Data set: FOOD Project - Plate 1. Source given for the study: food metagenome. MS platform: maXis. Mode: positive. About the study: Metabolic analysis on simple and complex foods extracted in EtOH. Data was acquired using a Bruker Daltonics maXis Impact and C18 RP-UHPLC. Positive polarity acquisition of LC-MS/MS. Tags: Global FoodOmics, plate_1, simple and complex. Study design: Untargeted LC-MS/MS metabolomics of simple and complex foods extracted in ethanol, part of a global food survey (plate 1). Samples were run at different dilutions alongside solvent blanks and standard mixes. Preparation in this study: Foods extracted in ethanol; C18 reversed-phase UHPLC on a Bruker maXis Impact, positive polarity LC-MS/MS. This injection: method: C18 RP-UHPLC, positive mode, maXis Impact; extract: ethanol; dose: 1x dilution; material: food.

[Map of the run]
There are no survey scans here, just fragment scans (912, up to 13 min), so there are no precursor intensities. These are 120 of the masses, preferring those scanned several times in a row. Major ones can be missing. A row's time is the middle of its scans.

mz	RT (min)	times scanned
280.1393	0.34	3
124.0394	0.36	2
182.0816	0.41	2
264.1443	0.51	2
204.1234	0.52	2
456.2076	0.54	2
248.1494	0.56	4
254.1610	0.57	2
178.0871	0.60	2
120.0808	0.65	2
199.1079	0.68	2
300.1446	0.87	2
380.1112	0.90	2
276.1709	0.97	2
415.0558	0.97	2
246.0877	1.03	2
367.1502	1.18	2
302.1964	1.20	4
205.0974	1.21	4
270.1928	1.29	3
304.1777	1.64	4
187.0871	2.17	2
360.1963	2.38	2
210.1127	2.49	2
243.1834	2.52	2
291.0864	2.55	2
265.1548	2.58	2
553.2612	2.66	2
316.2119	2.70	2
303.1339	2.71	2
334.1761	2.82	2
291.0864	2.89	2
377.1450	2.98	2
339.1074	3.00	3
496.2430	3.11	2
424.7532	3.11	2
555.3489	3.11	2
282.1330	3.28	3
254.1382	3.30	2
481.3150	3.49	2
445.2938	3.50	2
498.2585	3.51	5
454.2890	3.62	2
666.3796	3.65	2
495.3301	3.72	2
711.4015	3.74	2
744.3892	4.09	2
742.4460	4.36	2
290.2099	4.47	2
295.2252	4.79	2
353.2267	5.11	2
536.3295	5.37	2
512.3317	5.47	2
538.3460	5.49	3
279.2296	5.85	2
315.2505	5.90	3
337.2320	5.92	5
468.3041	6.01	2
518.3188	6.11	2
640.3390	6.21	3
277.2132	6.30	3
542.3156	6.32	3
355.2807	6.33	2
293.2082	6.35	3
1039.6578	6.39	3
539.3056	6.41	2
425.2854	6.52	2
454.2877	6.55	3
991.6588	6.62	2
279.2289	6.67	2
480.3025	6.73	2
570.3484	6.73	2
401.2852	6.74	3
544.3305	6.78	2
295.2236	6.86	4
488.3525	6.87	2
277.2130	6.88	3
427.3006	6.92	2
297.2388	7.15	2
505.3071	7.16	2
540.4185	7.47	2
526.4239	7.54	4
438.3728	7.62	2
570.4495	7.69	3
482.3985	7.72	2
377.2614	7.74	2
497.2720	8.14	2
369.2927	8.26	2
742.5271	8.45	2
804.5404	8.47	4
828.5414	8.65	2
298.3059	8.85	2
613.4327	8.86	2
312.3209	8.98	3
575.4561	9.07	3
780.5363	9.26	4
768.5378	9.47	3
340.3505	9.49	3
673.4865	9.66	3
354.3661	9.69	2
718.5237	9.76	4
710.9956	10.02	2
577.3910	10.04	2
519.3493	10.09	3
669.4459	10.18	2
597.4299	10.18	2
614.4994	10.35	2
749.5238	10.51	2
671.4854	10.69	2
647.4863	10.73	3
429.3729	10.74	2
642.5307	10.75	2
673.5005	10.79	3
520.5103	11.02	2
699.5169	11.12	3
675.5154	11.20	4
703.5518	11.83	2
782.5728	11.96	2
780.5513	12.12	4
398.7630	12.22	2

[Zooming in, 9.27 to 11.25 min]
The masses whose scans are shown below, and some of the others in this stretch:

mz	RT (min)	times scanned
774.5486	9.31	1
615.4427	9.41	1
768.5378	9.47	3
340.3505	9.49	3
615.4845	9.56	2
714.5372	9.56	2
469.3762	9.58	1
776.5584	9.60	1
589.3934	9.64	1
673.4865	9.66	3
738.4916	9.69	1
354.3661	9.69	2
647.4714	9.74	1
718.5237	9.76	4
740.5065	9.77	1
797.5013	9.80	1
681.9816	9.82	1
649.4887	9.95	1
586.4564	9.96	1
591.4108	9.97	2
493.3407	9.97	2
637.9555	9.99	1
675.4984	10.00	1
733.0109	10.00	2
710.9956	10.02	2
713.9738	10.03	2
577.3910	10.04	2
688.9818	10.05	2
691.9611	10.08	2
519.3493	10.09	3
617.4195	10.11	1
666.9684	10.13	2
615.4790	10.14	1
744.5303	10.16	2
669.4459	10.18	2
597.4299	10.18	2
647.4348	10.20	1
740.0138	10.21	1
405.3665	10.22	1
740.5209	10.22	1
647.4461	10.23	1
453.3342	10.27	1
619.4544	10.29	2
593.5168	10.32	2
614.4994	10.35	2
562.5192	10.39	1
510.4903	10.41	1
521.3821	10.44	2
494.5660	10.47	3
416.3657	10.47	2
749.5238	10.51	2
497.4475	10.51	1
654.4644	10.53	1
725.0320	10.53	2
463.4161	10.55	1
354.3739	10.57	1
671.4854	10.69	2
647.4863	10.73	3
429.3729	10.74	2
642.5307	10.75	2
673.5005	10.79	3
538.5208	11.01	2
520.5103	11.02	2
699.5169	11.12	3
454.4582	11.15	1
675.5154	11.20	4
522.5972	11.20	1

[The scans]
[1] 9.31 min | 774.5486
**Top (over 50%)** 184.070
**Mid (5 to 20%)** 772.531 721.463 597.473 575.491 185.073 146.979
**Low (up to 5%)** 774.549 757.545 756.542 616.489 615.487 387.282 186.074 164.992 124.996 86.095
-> Tentative composition C45H77NO7P+.

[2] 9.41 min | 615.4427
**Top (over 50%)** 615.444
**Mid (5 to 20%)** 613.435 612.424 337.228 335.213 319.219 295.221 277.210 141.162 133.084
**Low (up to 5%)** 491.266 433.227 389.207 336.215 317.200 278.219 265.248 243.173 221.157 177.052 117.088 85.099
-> Tentative composition C32H64NaO9+. This ion alone may not settle the call.

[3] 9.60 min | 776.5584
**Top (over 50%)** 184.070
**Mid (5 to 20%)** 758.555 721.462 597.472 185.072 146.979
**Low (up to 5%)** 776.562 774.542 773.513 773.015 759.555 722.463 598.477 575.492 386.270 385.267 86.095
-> Tentative composition C45H79NO7P+.

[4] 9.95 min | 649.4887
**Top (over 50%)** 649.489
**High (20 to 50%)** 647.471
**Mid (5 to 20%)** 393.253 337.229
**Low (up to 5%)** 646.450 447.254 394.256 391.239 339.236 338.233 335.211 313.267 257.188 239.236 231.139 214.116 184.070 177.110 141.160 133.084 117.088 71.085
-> Tentative composition C37H68NaO7+. What was isolated is the M+2 isotope of that ion.

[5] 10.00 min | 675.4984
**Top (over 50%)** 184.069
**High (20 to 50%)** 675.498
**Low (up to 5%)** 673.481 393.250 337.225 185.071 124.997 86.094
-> Tentative composition C36H72N2O7P+.

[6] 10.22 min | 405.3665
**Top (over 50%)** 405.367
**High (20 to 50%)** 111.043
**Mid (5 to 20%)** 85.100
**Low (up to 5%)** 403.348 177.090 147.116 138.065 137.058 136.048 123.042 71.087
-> [M+H]+ of C27H48O2; probably 5-henicosylbenzene-1,3-diol, CCCCCCCCCCCCCCCCCCCCCc1cc(O)cc(O)c1 or a near isomer. (p = 0.73). Class: Phenols.
Peak formulas, by exact mass: 71.087: C5H11+ | 85.100: C6H13+ | 111.043: C6H7O2+ | 123.042: C7H7O2+ | 137.058: C8H9O2+ | 147.116: C11H15+ | 405.367: precursor

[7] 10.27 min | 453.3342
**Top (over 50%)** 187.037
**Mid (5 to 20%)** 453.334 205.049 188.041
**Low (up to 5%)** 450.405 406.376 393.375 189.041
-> Tentative composition C28H46NaO3+. (p = 0.58).
Ranked candidates for C28H46O3 [M+Na]+: Cc1c(O)cc2c(c1C=O)OC(C)(CCCC(C)CCCC(C)CCCC(C)C)CC2, p=0.11 | Cc1cc(O)c(C=O)c2c1OC(C)(CCCC(C)CCCC(C)CCCC(C)C)CC2, p=0.10 | CC(=O)c1c(O)ccc2c1OC(C)(CCCC(C)CCCC(C)CCCC(C)C)CC2, p=0.06 | CC(=O)c1cc2c(cc1O)OC(C)(CCCC(C)CCCC(C)CCCC(C)C)CC2, p=0.04 | something else, p=0.69

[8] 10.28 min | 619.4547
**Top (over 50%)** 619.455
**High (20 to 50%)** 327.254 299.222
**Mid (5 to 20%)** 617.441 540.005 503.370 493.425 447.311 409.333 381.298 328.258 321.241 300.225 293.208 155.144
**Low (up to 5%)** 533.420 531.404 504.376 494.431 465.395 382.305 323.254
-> Likely formula C35H64O7 ([M+Na]+, ion C35H64NaO7+). (p = 0.81).
Peak formulas, by exact mass: 155.144: C10H19O+ | 299.222: C17H31O4+ | 327.254: C19H35O4+ | 409.333: C25H45O4+ | 447.311: C25H44NaO5+ | 503.370: C29H52NaO5+ | 619.455: precursor

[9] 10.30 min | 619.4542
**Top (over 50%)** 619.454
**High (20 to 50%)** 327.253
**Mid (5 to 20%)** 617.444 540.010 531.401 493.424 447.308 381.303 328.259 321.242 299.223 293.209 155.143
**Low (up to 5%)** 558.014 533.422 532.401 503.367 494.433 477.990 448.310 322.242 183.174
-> Likely formula C35H64O7 ([M+Na]+, ion C35H64NaO7+). (p = 0.83).
Peak formulas, by exact mass: 155.143: C10H19O+ | 183.174: C12H23O+ | 299.223: C17H31O4+ | 381.303: C23H41O4+ | 447.308: C25H44NaO5+ | 503.367: C29H52NaO5+ | 619.454: precursor

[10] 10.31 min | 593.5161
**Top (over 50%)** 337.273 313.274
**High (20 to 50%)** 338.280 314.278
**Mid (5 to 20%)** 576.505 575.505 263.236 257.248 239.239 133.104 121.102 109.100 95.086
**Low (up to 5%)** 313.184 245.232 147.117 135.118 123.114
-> Tentative composition C37H69O5+.
Peak formulas, by exact mass: 95.086: C7H11+ | 109.100: C8H13+ | 121.102: C9H13+ | 239.239: C16H31O+ | 257.248: C16H33O2+ | 263.236: C18H31O+ | 313.274: C19H37O3+ | 337.273: C21H37O3+ | 575.505: C37H67O4+ (loss of H2O)

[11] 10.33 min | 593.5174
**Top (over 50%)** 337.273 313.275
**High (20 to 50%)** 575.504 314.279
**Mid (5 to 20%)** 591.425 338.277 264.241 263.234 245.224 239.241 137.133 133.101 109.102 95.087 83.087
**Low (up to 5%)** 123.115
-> Tentative composition C37H69O5+.
Peak formulas, by exact mass: 83.087: C6H11+ | 109.102: C8H13+ | 123.115: C9H15+ | 133.101: C10H13+ | 137.133: C10H17+ | 245.224: C18H29+ | 263.234: C18H31O+ | 313.275: C19H37O3+ | 337.273: C21H37O3+ | 575.504: C37H67O4+ (loss of H2O)

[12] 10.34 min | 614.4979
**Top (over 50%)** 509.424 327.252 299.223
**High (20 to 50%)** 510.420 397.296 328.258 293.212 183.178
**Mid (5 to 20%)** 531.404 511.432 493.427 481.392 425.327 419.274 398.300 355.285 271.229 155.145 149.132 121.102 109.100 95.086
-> Appears at about the same time as scan 8, and the two masses fit one molecule, C35H64O7, as [M+Na]+ there and [M+NH4]+ here. So this ion is probably C35H68NO7+.
Peak formulas, by exact mass: 95.086: C7H11+ | 109.100: C8H13+ | 121.102: C9H13+ | 149.132: C11H17+ | 293.212: C18H29O3+ | 299.223: C17H31O4+ | 327.252: C19H35O4+ | 355.285: C21H39O4+ | 397.296: C23H41O5+ | 425.327: C25H45O5+ | 481.392: C29H53O5+ | 493.427: C31H57O4+ | 509.424: C31H57O5+ | 511.432: C31H59O5+

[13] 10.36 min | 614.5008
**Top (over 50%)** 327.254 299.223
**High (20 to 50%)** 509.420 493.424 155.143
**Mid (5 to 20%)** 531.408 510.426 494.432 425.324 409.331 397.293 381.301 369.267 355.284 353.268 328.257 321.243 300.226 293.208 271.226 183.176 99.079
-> Appears at about the same time as scan 8, and the two masses fit one molecule, C35H64O7, as [M+Na]+ there and [M+NH4]+ here. So this ion is probably C35H68NO7+.
Peak formulas, by exact mass: 99.079: C6H11O+ | 155.143: C10H19O+ | 271.226: C16H31O3+ | 293.208: C18H29O3+ | 321.243: C20H33O3+ | 327.254: C19H35O4+ | 353.268: C21H37O4+ | 355.284: C21H39O4+ | 381.301: C23H41O4+ | 397.293: C23H41O5+ | 409.331: C25H45O4+ | 425.324: C25H45O5+ | 493.424: C31H57O4+ | 494.432: C34H56NO+ | 509.420: C31H57O5+

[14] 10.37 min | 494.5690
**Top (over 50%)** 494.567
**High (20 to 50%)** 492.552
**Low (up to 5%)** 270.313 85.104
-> Tentative composition C34H72N+.

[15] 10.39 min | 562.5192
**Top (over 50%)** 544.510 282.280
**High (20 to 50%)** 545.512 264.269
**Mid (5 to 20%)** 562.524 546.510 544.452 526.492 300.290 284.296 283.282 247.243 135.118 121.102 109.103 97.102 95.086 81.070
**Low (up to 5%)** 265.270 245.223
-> Tentatively the lipid Cer 36:3;O2 (C36H67NO3, [M+H]+). (p = 0.55).
Peak formulas, by exact mass: 81.070: C6H9+ | 95.086: C7H11+ | 97.102: C7H13+ | 109.103: C8H13+ | 121.102: C9H13+ | 135.118: C10H15+ | 245.223: C18H29+ | 247.243: C18H31+ | 264.269: C18H34N+ | 282.280: C18H36NO+ | 284.296: C18H38NO+ | 300.290: C18H38NO2+ | 526.492: C36H64NO+ (loss of 2 H2O) | 544.510: C36H66NO2+ (loss of H2O) | 562.524: precursor

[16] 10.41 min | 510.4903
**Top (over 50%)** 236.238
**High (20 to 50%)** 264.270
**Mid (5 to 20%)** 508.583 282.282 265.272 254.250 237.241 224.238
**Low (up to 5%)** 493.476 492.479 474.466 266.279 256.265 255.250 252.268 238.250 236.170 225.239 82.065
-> Likely the lipid Cer 32:1;O2 (C32H63NO3, [M+H]+). (p = 0.83).
Peak formulas, by exact mass: 224.238: C15H30N+ | 236.238: C16H30N+ | 252.268: C17H34N+ | 254.250: C16H32NO+ | 264.270: C18H34N+

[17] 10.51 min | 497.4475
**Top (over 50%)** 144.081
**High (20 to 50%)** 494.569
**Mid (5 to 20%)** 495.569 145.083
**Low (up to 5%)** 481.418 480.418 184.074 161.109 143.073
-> [M+H]+ of C33H56N2O; a weak lead is Tricosanoic acid tryptamide, CCCCCCCCCCCCCCCCCCCCCCC(=O)NCCc1c[nH]c2ccccc12 or something close to it. (p = 0.62). Class: Indoles and derivatives.
Peak formulas, by exact mass: 144.081: C10H10N+

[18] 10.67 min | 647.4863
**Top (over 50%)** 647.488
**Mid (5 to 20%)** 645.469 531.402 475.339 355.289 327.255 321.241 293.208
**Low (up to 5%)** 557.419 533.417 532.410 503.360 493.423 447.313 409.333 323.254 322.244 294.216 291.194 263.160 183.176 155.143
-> Tentative composition C37H68NaO7+. This scan alone may not settle the call. (p = 0.75).
Peak formulas, by exact mass: 155.143: C10H19O+ | 183.176: C12H23O+ | 327.255: C19H35O4+ | 409.333: C25H45O4+ | 475.339: C27H48NaO5+ | 531.402: C31H56NaO5+ | 647.488: precursor

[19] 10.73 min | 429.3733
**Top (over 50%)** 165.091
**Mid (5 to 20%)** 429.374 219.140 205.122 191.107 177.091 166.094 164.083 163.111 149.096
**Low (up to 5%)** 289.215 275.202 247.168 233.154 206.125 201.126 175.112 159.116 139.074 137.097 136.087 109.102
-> Likely formula C29H48O2 ([M+H]+, ion C29H49O2+). (p = 0.74). Class: Prenol lipids.
Peak formulas, by exact mass: 137.097: C9H13O+ | 149.096: C10H13O+ | 163.111: C11H15O+ | 165.091: C10H13O2+ | 177.091: C11H13O2+ | 191.107: C12H15O2+ | 205.122: C13H17O2+ | 233.154: C15H21O2+ | 429.374: precursor

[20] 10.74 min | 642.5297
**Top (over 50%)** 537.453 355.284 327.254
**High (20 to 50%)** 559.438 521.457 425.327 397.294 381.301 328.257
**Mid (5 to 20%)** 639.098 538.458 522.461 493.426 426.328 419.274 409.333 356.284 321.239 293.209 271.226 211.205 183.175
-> Tentative composition C37H72NO7+. (p = 0.54).
Peak formulas, by exact mass: 183.175: C12H23O+ | 211.205: C14H27O+ | 271.226: C16H31O3+ | 293.209: C18H29O3+ | 321.239: C20H33O3+ | 327.254: C19H35O4+ | 355.284: C21H39O4+ | 381.301: C23H41O4+ | 397.294: C23H41O5+ | 409.333: C25H45O4+ | 425.327: C25H45O5+ | 493.426: C31H57O4+ | 521.457: C33H61O4+ | 537.453: C33H61O5+

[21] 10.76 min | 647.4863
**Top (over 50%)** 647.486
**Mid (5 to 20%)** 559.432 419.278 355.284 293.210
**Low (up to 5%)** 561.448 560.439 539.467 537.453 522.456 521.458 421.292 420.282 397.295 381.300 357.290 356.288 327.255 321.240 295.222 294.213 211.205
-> Tentative composition C37H68NaO7+.
Peak formulas, by exact mass: 211.205: C14H27O+ | 295.222: C16H32NaO3+ | 327.255: C19H35O4+ | 419.278: C23H40NaO5+ | 647.486: precursor

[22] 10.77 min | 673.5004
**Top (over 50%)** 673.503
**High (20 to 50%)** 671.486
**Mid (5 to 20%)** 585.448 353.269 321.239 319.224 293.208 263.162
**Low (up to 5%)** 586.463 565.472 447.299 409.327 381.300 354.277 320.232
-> Tentative composition C39H70NaO7+. This scan alone may not settle the call. (p = 0.69).
Peak formulas, by exact mass: 565.472: C33H66NaO5+ | 673.503: precursor

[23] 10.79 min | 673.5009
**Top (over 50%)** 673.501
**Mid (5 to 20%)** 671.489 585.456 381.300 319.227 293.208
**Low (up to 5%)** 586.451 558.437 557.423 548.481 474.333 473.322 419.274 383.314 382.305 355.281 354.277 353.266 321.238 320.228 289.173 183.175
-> Tentative composition C39H70NaO7+. This scan alone may not settle the call. (p = 0.70).
Peak formulas, by exact mass: 183.175: C12H23O+ | 289.173: C16H26NaO3+ | 473.322: C27H46NaO5+ | 673.501: precursor

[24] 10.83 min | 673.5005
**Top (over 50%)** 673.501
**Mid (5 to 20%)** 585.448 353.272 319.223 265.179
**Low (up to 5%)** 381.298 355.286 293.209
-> Tentative composition C39H70NaO7+.
Peak formulas, by exact mass: 355.286: C21H39O4+ | 673.501: precursor

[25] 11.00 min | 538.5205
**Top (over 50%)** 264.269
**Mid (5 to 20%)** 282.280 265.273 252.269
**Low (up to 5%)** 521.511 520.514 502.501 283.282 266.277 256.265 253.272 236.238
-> Tentatively the lipid Cer 34:1;O2 (C34H67NO3, [M+H]+). This scan alone may not settle the call. (p = 0.69).
Peak formulas, by exact mass: 252.269: C17H34N+ | 264.269: C18H34N+ | 282.280: C18H36NO+

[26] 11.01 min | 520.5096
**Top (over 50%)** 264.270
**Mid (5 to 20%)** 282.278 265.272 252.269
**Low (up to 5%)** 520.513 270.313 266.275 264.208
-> Comes out with scan 25, and the two masses fit one molecule, C34H67NO3, as [M+H]+ there and [M+H-H2O]+ here. Likely the lipid Cer 34:1;O2 (C34H67NO3, [M+H-H2O]+). (p = 0.72).
Peak formulas, by exact mass: 252.269: C17H34N+ | 264.270: C18H34N+ | 282.278: C18H36NO+

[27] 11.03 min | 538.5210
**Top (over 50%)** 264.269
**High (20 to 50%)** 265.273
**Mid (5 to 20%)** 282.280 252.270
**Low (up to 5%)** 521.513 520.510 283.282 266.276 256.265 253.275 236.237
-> Elutes with scan 26, and together they fit one molecule, C34H67NO3, as [M+H-H2O]+ there and [M+H]+ here. Tentatively the lipid Cer 34:1;O2 (C34H67NO3, [M+H]+). This scan alone may not settle the call. (p = 0.68).
Peak formulas, by exact mass: 252.270: C17H34N+ | 264.269: C18H34N+ | 282.280: C18H36NO+

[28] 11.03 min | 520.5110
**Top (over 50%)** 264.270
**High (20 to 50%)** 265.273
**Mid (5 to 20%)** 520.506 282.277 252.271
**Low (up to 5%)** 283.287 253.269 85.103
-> Elutes with scan 25, and together they fit one molecule, C34H67NO3, as [M+H]+ there and [M+H-H2O]+ here. Likely the lipid Cer 34:1;O2 (C34H67NO3, [M+H-H2O]+). (p = 0.72).
Peak formulas, by exact mass: 264.270: C18H34N+ | 282.277: C18H36NO+ | 520.506: precursor

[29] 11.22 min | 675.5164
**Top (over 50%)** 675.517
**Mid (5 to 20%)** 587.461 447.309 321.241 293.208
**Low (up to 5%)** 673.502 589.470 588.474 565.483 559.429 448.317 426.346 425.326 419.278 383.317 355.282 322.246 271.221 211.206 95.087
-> Tentative composition C39H72NaO7+.
Peak formulas, by exact mass: 95.087: C7H11+ | 211.206: C14H27O+ | 383.317: C23H43O4+ | 419.278: C23H40NaO5+ | 447.309: C25H44NaO5+ | 559.429: C33H60NaO5+ | 675.517: precursor

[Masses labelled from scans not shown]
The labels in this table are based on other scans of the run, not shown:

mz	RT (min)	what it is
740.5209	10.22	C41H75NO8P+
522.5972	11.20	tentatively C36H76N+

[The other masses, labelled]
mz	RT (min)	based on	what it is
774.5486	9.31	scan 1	tentatively C45H77NO7P+
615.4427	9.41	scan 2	tentatively C32H64NaO9+
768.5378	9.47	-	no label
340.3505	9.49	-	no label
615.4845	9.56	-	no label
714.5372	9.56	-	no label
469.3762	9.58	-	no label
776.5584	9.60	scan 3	tentatively C45H79NO7P+
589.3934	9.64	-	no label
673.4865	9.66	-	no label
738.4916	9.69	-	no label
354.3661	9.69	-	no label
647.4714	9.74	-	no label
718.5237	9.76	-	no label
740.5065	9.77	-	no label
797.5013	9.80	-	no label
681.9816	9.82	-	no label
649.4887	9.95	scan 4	perhaps an isotope peak of C37H68NaO7+
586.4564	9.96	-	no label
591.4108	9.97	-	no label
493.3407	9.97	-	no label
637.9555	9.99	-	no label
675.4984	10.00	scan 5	tentatively C36H72N2O7P+
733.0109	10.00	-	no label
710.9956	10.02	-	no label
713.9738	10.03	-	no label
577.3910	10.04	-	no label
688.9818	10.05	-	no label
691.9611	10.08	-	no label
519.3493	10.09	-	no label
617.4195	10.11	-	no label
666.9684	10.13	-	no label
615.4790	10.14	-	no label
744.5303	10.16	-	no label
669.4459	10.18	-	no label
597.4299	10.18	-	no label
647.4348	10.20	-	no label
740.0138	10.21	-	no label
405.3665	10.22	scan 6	likely 5-henicosylbenzene-1,3-diol or an isomer, C27H48O2 [M+H]+
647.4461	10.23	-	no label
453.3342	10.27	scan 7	tentatively C28H46NaO3+
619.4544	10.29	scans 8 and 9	probably C35H64O7 [M+Na]+
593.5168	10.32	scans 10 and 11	tentatively C37H69O5+
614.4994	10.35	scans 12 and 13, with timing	probably [M+NH4]+ of the molecule that gives 619.4544 (C35H64O7)
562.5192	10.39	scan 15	tentatively Cer 36:3;O2, C36H67NO3 [M+H]+
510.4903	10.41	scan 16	likely Cer 32:1;O2, C32H63NO3 [M+H]+
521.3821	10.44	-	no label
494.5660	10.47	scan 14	tentatively C34H72N+
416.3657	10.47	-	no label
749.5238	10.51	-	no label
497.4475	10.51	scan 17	tentatively Tricosanoic acid tryptamide or an isomer, C33H56N2O [M+H]+
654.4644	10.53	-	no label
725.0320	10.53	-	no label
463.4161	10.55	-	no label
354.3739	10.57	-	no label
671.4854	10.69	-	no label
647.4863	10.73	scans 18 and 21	tentatively C37H68NaO7+
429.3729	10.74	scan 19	probably C29H48O2 [M+H]+
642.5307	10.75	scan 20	tentatively C37H72NO7+
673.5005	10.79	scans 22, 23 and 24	tentatively C39H70NaO7+
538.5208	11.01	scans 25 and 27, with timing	probably [M+H]+ of the molecule that gives 520.5103 (likely Cer 34:1;O2)
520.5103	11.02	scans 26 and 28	likely Cer 34:1;O2, C34H67NO3 [M+H-H2O]+
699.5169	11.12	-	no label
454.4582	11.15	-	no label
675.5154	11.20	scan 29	tentatively C39H72NaO7+

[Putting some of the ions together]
- At 10.29 min, 2 masses probably come from one molecule, C35H64O7: 619.4544 [M+Na]+ and 614.4994 [M+NH4]+.
- At 11.02 min, 2 masses probably come from one molecule, likely Cer 34:1;O2 (C34H67NO3): 520.5103 [M+H-H2O]+ and 538.5208 [M+H]+.